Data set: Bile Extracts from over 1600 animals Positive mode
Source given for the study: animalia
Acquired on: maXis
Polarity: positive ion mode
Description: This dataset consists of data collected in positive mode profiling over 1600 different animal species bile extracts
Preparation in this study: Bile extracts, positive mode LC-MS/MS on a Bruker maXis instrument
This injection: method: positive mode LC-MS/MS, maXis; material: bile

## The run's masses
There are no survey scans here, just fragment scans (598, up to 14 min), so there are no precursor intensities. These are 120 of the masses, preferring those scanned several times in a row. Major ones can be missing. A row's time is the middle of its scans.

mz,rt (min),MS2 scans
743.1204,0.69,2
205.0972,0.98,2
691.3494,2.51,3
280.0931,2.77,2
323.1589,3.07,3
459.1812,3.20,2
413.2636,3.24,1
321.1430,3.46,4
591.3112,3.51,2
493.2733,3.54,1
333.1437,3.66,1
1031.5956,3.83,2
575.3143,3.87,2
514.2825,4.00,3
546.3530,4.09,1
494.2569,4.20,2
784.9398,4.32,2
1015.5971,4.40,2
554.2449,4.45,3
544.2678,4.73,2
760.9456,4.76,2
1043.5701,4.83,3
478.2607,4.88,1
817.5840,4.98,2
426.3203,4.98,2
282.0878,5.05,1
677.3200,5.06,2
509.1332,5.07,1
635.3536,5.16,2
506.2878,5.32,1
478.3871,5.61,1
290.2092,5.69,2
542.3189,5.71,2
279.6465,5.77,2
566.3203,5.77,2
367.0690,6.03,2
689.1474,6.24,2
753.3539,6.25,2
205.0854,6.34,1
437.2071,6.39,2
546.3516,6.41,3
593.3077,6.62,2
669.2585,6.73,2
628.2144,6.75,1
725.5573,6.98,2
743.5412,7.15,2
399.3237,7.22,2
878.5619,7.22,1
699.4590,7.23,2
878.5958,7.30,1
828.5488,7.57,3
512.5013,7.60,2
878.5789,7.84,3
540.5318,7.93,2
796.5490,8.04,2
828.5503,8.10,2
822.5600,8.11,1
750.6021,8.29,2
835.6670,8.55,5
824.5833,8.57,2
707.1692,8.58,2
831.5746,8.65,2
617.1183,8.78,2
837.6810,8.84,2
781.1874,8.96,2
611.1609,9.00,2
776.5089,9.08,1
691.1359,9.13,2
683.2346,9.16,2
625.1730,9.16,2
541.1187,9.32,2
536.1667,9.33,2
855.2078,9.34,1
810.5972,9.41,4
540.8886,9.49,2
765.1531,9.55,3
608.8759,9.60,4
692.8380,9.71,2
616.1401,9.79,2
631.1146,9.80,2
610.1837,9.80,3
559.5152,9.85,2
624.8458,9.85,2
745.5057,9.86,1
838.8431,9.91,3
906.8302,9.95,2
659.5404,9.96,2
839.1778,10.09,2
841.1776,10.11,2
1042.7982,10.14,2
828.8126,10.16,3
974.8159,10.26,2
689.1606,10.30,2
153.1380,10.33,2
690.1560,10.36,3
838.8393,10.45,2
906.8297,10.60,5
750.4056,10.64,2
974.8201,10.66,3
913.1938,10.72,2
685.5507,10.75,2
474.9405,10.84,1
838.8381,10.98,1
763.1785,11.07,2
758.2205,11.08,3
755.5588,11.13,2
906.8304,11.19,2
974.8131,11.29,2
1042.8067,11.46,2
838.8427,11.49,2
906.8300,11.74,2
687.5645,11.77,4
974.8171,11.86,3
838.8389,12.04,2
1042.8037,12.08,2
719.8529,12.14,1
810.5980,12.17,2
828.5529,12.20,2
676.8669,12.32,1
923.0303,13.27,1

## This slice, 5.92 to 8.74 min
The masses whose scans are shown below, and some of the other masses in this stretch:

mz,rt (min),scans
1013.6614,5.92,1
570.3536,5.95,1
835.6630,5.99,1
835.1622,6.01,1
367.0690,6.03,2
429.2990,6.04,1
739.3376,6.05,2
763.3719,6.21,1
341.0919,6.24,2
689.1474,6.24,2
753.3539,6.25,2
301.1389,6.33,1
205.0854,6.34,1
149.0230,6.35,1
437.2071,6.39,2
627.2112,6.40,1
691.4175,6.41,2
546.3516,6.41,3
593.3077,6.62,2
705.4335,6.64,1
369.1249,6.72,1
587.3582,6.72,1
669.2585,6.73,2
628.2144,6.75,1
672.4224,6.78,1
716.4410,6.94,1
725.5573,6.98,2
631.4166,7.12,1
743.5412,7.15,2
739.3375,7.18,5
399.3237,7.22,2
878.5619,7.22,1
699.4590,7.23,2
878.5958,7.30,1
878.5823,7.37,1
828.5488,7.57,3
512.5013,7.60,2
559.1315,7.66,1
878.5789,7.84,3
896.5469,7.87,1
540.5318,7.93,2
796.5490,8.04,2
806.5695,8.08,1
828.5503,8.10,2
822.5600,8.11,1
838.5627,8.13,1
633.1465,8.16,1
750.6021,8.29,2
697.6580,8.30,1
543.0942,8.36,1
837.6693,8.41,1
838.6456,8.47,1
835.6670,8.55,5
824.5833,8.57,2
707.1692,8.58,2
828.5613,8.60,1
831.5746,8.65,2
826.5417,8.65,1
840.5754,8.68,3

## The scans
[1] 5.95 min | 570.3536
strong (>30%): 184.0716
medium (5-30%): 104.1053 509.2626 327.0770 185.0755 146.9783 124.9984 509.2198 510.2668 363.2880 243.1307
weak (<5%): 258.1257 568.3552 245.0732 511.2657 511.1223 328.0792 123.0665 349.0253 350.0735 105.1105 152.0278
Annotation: Probably LPC 22:5, C30H52NO7P, as [M+H]+. Estimated probability 0.83.
Assigned peaks:
  104.1053 = C5H14NO+
  124.9984 = C2H6O4P+
  184.0716 = C5H15NO4P+
  363.2880 = C23H39O3+

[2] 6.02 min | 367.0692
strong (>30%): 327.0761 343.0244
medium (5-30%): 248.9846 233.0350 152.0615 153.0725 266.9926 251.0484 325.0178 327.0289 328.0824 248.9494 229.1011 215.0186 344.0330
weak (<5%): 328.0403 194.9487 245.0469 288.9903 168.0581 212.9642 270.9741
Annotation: Likely metal adduct ion. Estimated probability 0.56.

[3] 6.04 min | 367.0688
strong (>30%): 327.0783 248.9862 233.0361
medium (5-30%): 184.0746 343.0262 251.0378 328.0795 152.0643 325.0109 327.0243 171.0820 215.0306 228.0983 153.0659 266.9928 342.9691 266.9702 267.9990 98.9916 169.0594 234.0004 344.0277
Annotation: Likely metal adduct ion. Estimated probability 0.56.

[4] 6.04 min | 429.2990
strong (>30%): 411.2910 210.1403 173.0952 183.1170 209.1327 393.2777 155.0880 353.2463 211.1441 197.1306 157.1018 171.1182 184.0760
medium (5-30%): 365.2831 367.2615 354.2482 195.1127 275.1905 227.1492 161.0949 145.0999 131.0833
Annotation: Mass differences fit H2O to 411.2910, 2 H2O to 393.2777, CH2O2 + H2O to 365.2831.

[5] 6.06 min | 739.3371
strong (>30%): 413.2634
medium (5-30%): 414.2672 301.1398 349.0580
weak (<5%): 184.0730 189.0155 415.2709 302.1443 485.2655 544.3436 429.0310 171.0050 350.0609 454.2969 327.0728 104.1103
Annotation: Unknown.

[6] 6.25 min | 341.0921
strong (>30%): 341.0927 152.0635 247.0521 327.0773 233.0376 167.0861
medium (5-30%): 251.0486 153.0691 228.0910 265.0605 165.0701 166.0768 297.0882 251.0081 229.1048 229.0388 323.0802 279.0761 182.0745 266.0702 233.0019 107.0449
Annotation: Tentative composition C19H18O4P+. Estimated probability 0.66.
Possible structures for C19H17O4P [M+H]+ (probability):
  (4-methylphenyl) diphenyl phosphate, Cc1ccc(OP(=O)(Oc2ccccc2)Oc2ccccc2)cc1 (0.41)
  other (0.59)
Assigned peaks:
  165.0701 = C13H9+
  167.0861 = C13H11+
  233.0019 = C11H6O4P+
  247.0521 = C13H12O3P+ (C6H6O lost)
  265.0605 = C13H14O4P+ (C6H4 lost)
  323.0802 = C19H16O3P+ (H2O lost)
  327.0773 = C18H16O4P+ (CH2 lost)
  341.0927 = precursor

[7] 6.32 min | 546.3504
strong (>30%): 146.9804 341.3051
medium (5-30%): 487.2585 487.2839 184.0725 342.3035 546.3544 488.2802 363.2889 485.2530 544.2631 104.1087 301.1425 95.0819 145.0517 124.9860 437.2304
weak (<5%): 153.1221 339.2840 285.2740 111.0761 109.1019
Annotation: Probably LPC 18:0, C26H54NO7P, as [M+Na]+. Estimated probability 0.75.
Assigned peaks:
  109.1019 = C8H13+
  111.0761 = C5H12NaO+
  146.9804 = C2H5NaO4P+
  301.1425 = C11H26O7P+
  341.3051 = C21H41O3+
  487.2839 = C23H45NaO7P+ (C3H9N lost)
  546.3544 = precursor

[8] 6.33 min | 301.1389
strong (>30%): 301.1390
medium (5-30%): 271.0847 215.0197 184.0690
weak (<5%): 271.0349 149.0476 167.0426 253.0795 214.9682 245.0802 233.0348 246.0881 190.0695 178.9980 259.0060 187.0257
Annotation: Tentative composition C16H22NaO4+. A better scan would help confirm this.

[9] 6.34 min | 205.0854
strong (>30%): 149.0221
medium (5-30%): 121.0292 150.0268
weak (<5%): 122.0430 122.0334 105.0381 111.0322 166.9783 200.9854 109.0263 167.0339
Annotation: C12H13O3+; most likely C12H12O3 as [M+H]+. No structure assigned. A better scan would help confirm this. Estimated probability 0.85.
Assigned peaks:
  121.0292 = C7H5O2+ (C5H8O lost)
  149.0221 = C8H5O3+ (C4H8 lost)

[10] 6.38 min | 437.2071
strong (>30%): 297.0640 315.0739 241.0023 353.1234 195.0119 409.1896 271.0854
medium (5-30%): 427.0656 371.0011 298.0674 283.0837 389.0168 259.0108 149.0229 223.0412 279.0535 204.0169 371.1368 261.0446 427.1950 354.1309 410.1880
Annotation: Candidate ion formulas, none certain: C25H29N2O5+ 0.09.

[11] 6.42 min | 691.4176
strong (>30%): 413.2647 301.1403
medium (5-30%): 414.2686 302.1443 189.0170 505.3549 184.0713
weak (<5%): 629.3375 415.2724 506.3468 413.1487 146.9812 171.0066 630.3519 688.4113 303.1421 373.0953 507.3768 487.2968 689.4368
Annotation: C40H60NaO8+; most likely C40H60O8 as [M+Na]+. No structure assigned. Estimated probability 0.81.
Assigned peaks:
  505.3549 = C30H49O6+

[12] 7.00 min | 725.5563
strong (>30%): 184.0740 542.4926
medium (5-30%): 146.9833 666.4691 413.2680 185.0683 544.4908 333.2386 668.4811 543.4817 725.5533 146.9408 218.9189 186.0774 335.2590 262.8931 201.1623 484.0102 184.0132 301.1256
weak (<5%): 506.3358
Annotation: C41H78N2O6P+; most likely C41H77N2O6P as [M+H]+. No structure assigned. Estimated probability 0.75.
Assigned peaks:
  146.9833 = C4H4O4P+
  185.0683 = C4H14N2O4P+
  201.1623 = C15H21+
  542.4926 = C36H64NO2+
  725.5533 = precursor

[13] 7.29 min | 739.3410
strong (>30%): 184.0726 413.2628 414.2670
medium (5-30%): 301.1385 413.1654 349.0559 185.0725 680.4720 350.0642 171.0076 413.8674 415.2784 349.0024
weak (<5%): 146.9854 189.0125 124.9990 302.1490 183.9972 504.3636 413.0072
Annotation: Not annotated.

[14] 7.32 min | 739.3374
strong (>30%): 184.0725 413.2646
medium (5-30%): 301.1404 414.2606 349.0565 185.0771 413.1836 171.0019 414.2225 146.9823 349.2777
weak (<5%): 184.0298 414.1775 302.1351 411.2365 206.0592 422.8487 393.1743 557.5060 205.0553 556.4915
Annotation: Not annotated.

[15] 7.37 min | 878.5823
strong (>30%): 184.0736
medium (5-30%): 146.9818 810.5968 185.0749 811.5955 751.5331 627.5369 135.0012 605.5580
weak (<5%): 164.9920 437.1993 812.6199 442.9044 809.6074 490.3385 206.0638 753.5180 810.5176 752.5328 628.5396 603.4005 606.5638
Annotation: Tentative composition C47H86NNaO10P+. This ion alone may not settle the call. Estimated probability 0.62.
Assigned peaks:
  146.9818 = C2H5NaO4P+
  164.9920 = C2H7NaO5P+

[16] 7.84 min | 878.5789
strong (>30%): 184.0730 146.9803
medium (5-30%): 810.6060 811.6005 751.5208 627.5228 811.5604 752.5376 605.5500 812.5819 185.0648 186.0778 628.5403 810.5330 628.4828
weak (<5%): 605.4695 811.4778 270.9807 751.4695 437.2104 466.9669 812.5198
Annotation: Tentative composition C47H86NNaO10P+. This ion alone may not settle the call. Estimated probability 0.61.
Assigned peaks:
  146.9803 = C2H5NaO4P+
  185.0648 = C5H13O7+

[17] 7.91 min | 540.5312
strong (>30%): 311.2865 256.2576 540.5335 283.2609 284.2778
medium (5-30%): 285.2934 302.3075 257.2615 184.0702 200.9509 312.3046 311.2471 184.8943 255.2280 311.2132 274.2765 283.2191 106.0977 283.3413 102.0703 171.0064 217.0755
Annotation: Tentative composition C34H70NO3+. A better scan would help confirm this. Much of the strong signal is not assigned to this ion.

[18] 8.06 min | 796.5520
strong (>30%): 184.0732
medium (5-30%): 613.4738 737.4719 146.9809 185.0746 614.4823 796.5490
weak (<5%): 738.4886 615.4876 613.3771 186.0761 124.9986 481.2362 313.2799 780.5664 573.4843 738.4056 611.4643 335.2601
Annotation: Tentative composition C42H80NNaO9P+. Estimated probability 0.64.
Assigned peaks:
  146.9809 = C2H5NaO4P+
  737.4719 = C39H71NaO9P+ (C3H9N lost)
  796.5490 = precursor

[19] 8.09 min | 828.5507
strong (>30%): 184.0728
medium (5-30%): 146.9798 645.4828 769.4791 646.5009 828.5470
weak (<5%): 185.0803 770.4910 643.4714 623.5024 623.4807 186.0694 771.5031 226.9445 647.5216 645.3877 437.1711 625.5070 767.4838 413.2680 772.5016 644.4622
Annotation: Tentative composition C46H80NNaO8P+. Estimated probability 0.85.
Assigned peaks:
  185.0803 = C9H13O4+
  769.4791 = C43H71NaO8P+ (C3H9N lost)
  828.5470 = precursor

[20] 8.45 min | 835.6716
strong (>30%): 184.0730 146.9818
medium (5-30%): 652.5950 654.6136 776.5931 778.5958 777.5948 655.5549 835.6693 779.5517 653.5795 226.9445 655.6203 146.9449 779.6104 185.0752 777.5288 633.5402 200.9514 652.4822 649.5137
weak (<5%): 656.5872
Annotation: Tentative composition C49H92N2O6P+. Estimated probability 0.63.
Assigned peaks:
  184.0730 = C5H15NO4P+
  776.5931 = C46H83NO6P+ (C3H9N lost)
  777.5948 = C45H82N2O6P+ (C4H10 lost)
  779.6104 = C45H84N2O6P+ (C4H8 lost)
  835.6693 = precursor

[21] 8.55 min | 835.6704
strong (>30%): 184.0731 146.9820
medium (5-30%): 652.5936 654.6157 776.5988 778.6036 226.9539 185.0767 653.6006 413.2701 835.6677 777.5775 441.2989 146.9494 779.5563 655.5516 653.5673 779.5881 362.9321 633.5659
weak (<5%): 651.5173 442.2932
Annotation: Tentative composition C49H92N2O6P+. Estimated probability 0.76.
Assigned peaks:
  184.0731 = C5H15NO4P+
  776.5988 = C46H83NO6P+ (C3H9N lost)
  778.6036 = C46H85NO6P+ (C3H7N lost)
  835.6677 = precursor

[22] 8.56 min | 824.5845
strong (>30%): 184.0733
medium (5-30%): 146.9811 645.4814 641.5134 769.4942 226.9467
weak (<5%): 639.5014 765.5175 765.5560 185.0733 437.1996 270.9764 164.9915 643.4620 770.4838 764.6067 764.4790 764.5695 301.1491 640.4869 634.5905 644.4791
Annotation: Tentative composition C46H83NO9P+. A better scan would help confirm this. Estimated probability 0.85.
Assigned peaks:
  184.0733 = C5H15NO4P+

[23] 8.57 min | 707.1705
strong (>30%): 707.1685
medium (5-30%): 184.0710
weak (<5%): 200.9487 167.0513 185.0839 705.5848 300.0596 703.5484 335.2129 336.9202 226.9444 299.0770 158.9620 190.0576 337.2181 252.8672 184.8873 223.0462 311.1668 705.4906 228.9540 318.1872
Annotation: Likely siloxane background ion. A better scan would help confirm this. Estimated probability 0.93.

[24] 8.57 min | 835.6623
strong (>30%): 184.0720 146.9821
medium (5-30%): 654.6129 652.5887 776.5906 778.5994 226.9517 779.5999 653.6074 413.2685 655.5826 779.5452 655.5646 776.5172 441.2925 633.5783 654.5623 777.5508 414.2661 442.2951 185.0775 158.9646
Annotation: Tentative composition C49H92N2O6P+. A better scan would help confirm this. Estimated probability 0.71.
Assigned peaks:
  184.0720 = C5H15NO4P+
  776.5906 = C46H83NO6P+ (C3H9N lost)
  779.5999 = C45H84N2O6P+ (C4H8 lost)

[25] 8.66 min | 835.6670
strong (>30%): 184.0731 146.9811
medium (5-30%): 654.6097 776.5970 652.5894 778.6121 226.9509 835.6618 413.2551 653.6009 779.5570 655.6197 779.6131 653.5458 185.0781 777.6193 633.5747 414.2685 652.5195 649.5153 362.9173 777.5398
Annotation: C49H92N2O6P+; most likely C49H93N2O7P as [M+H-H2O]+. No structure assigned. Estimated probability 0.76. Class: Sphingolipids.
Assigned peaks:
  184.0731 = C5H15NO4P+
  776.5970 = C46H83NO6P+ (C3H9N lost)
  778.6121 = C46H85NO6P+ (C3H7N lost)
  835.6618 = precursor

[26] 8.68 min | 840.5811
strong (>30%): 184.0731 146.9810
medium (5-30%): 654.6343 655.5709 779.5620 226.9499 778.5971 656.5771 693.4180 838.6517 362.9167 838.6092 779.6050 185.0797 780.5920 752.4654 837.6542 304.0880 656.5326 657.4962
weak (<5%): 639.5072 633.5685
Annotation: Tentative composition C46H83NO10P+. A better scan would help confirm this. Estimated probability 0.75.
Assigned peaks:
  184.0731 = C5H15NO4P+
  185.0797 = C9H13O4+

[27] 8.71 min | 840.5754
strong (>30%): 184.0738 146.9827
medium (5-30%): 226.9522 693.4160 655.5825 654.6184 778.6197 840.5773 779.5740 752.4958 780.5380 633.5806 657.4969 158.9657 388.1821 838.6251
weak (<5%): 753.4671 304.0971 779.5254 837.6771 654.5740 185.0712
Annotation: Tentative composition C46H83NO10P+. Estimated probability 0.76.
Assigned peaks:
  146.9827 = C4H4O4P+
  633.5806 = C41H77O4+
  654.6184 = C44H80NO2+
  752.4958 = C45H71NO6P+
  753.4671 = C41H70O10P+ (C5H13N lost)
  779.5254 = C44H76O9P+ (C2H7NO lost)
  840.5773 = precursor

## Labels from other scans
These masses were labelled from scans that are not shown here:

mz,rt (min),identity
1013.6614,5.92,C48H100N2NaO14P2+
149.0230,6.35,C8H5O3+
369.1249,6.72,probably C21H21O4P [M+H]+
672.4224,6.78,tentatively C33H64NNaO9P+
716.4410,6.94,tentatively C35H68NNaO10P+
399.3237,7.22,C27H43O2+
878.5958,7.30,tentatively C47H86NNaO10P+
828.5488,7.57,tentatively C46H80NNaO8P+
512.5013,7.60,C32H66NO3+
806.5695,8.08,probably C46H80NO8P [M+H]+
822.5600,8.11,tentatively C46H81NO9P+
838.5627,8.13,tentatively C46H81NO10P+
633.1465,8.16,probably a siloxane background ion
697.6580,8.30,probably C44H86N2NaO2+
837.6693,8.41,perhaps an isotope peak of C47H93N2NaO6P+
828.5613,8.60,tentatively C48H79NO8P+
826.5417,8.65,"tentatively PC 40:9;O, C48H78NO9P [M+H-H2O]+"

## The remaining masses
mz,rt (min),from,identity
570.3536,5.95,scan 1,"likely LPC 22:5, C30H52NO7P [M+H]+"
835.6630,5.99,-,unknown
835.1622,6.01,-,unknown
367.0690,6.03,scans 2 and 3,probably a metal adduct ion
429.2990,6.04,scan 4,unknown
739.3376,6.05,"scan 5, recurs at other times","unknown (perhaps background, or a peak's tail)"
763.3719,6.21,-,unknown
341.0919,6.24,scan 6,tentatively C19H18O4P+
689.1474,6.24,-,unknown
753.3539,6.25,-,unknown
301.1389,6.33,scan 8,tentatively C16H22NaO4+
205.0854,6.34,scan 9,probably C12H12O3 [M+H]+
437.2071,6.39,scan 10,unknown
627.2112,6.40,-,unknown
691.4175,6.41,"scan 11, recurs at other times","probably C40H60O8 [M+Na]+ (perhaps background, or a peak's tail)"
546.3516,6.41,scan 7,"likely LPC 18:0, C26H54NO7P [M+Na]+"
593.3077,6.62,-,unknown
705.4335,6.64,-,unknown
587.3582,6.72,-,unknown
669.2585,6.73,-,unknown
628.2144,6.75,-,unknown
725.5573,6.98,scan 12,probably C41H77N2O6P [M+H]+
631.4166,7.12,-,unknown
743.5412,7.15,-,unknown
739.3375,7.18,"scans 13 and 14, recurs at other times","unknown (perhaps background, or a peak's tail)"
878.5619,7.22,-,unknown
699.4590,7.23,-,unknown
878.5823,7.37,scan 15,tentatively C47H86NNaO10P+
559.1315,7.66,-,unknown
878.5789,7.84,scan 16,tentatively C47H86NNaO10P+
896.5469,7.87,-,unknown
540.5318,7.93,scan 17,tentatively C34H70NO3+ (the spectrum may be mixed)
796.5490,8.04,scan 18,tentatively C42H80NNaO9P+
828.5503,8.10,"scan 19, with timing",probably [M+Na]+ of the molecule that gives 806.5695 (C46H80NO8P)
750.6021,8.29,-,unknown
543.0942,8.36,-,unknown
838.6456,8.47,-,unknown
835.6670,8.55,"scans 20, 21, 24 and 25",probably C49H93N2O7P [M+H-H2O]+
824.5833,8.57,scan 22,tentatively C46H83NO9P+
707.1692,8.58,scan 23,probably a siloxane background ion
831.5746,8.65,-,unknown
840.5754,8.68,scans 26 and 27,tentatively C46H83NO10P+

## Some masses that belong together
- At 8.08 min, 2 masses probably come from one molecule, C46H80NO8P: 806.5695 [M+H]+ and 828.5503 [M+Na]+.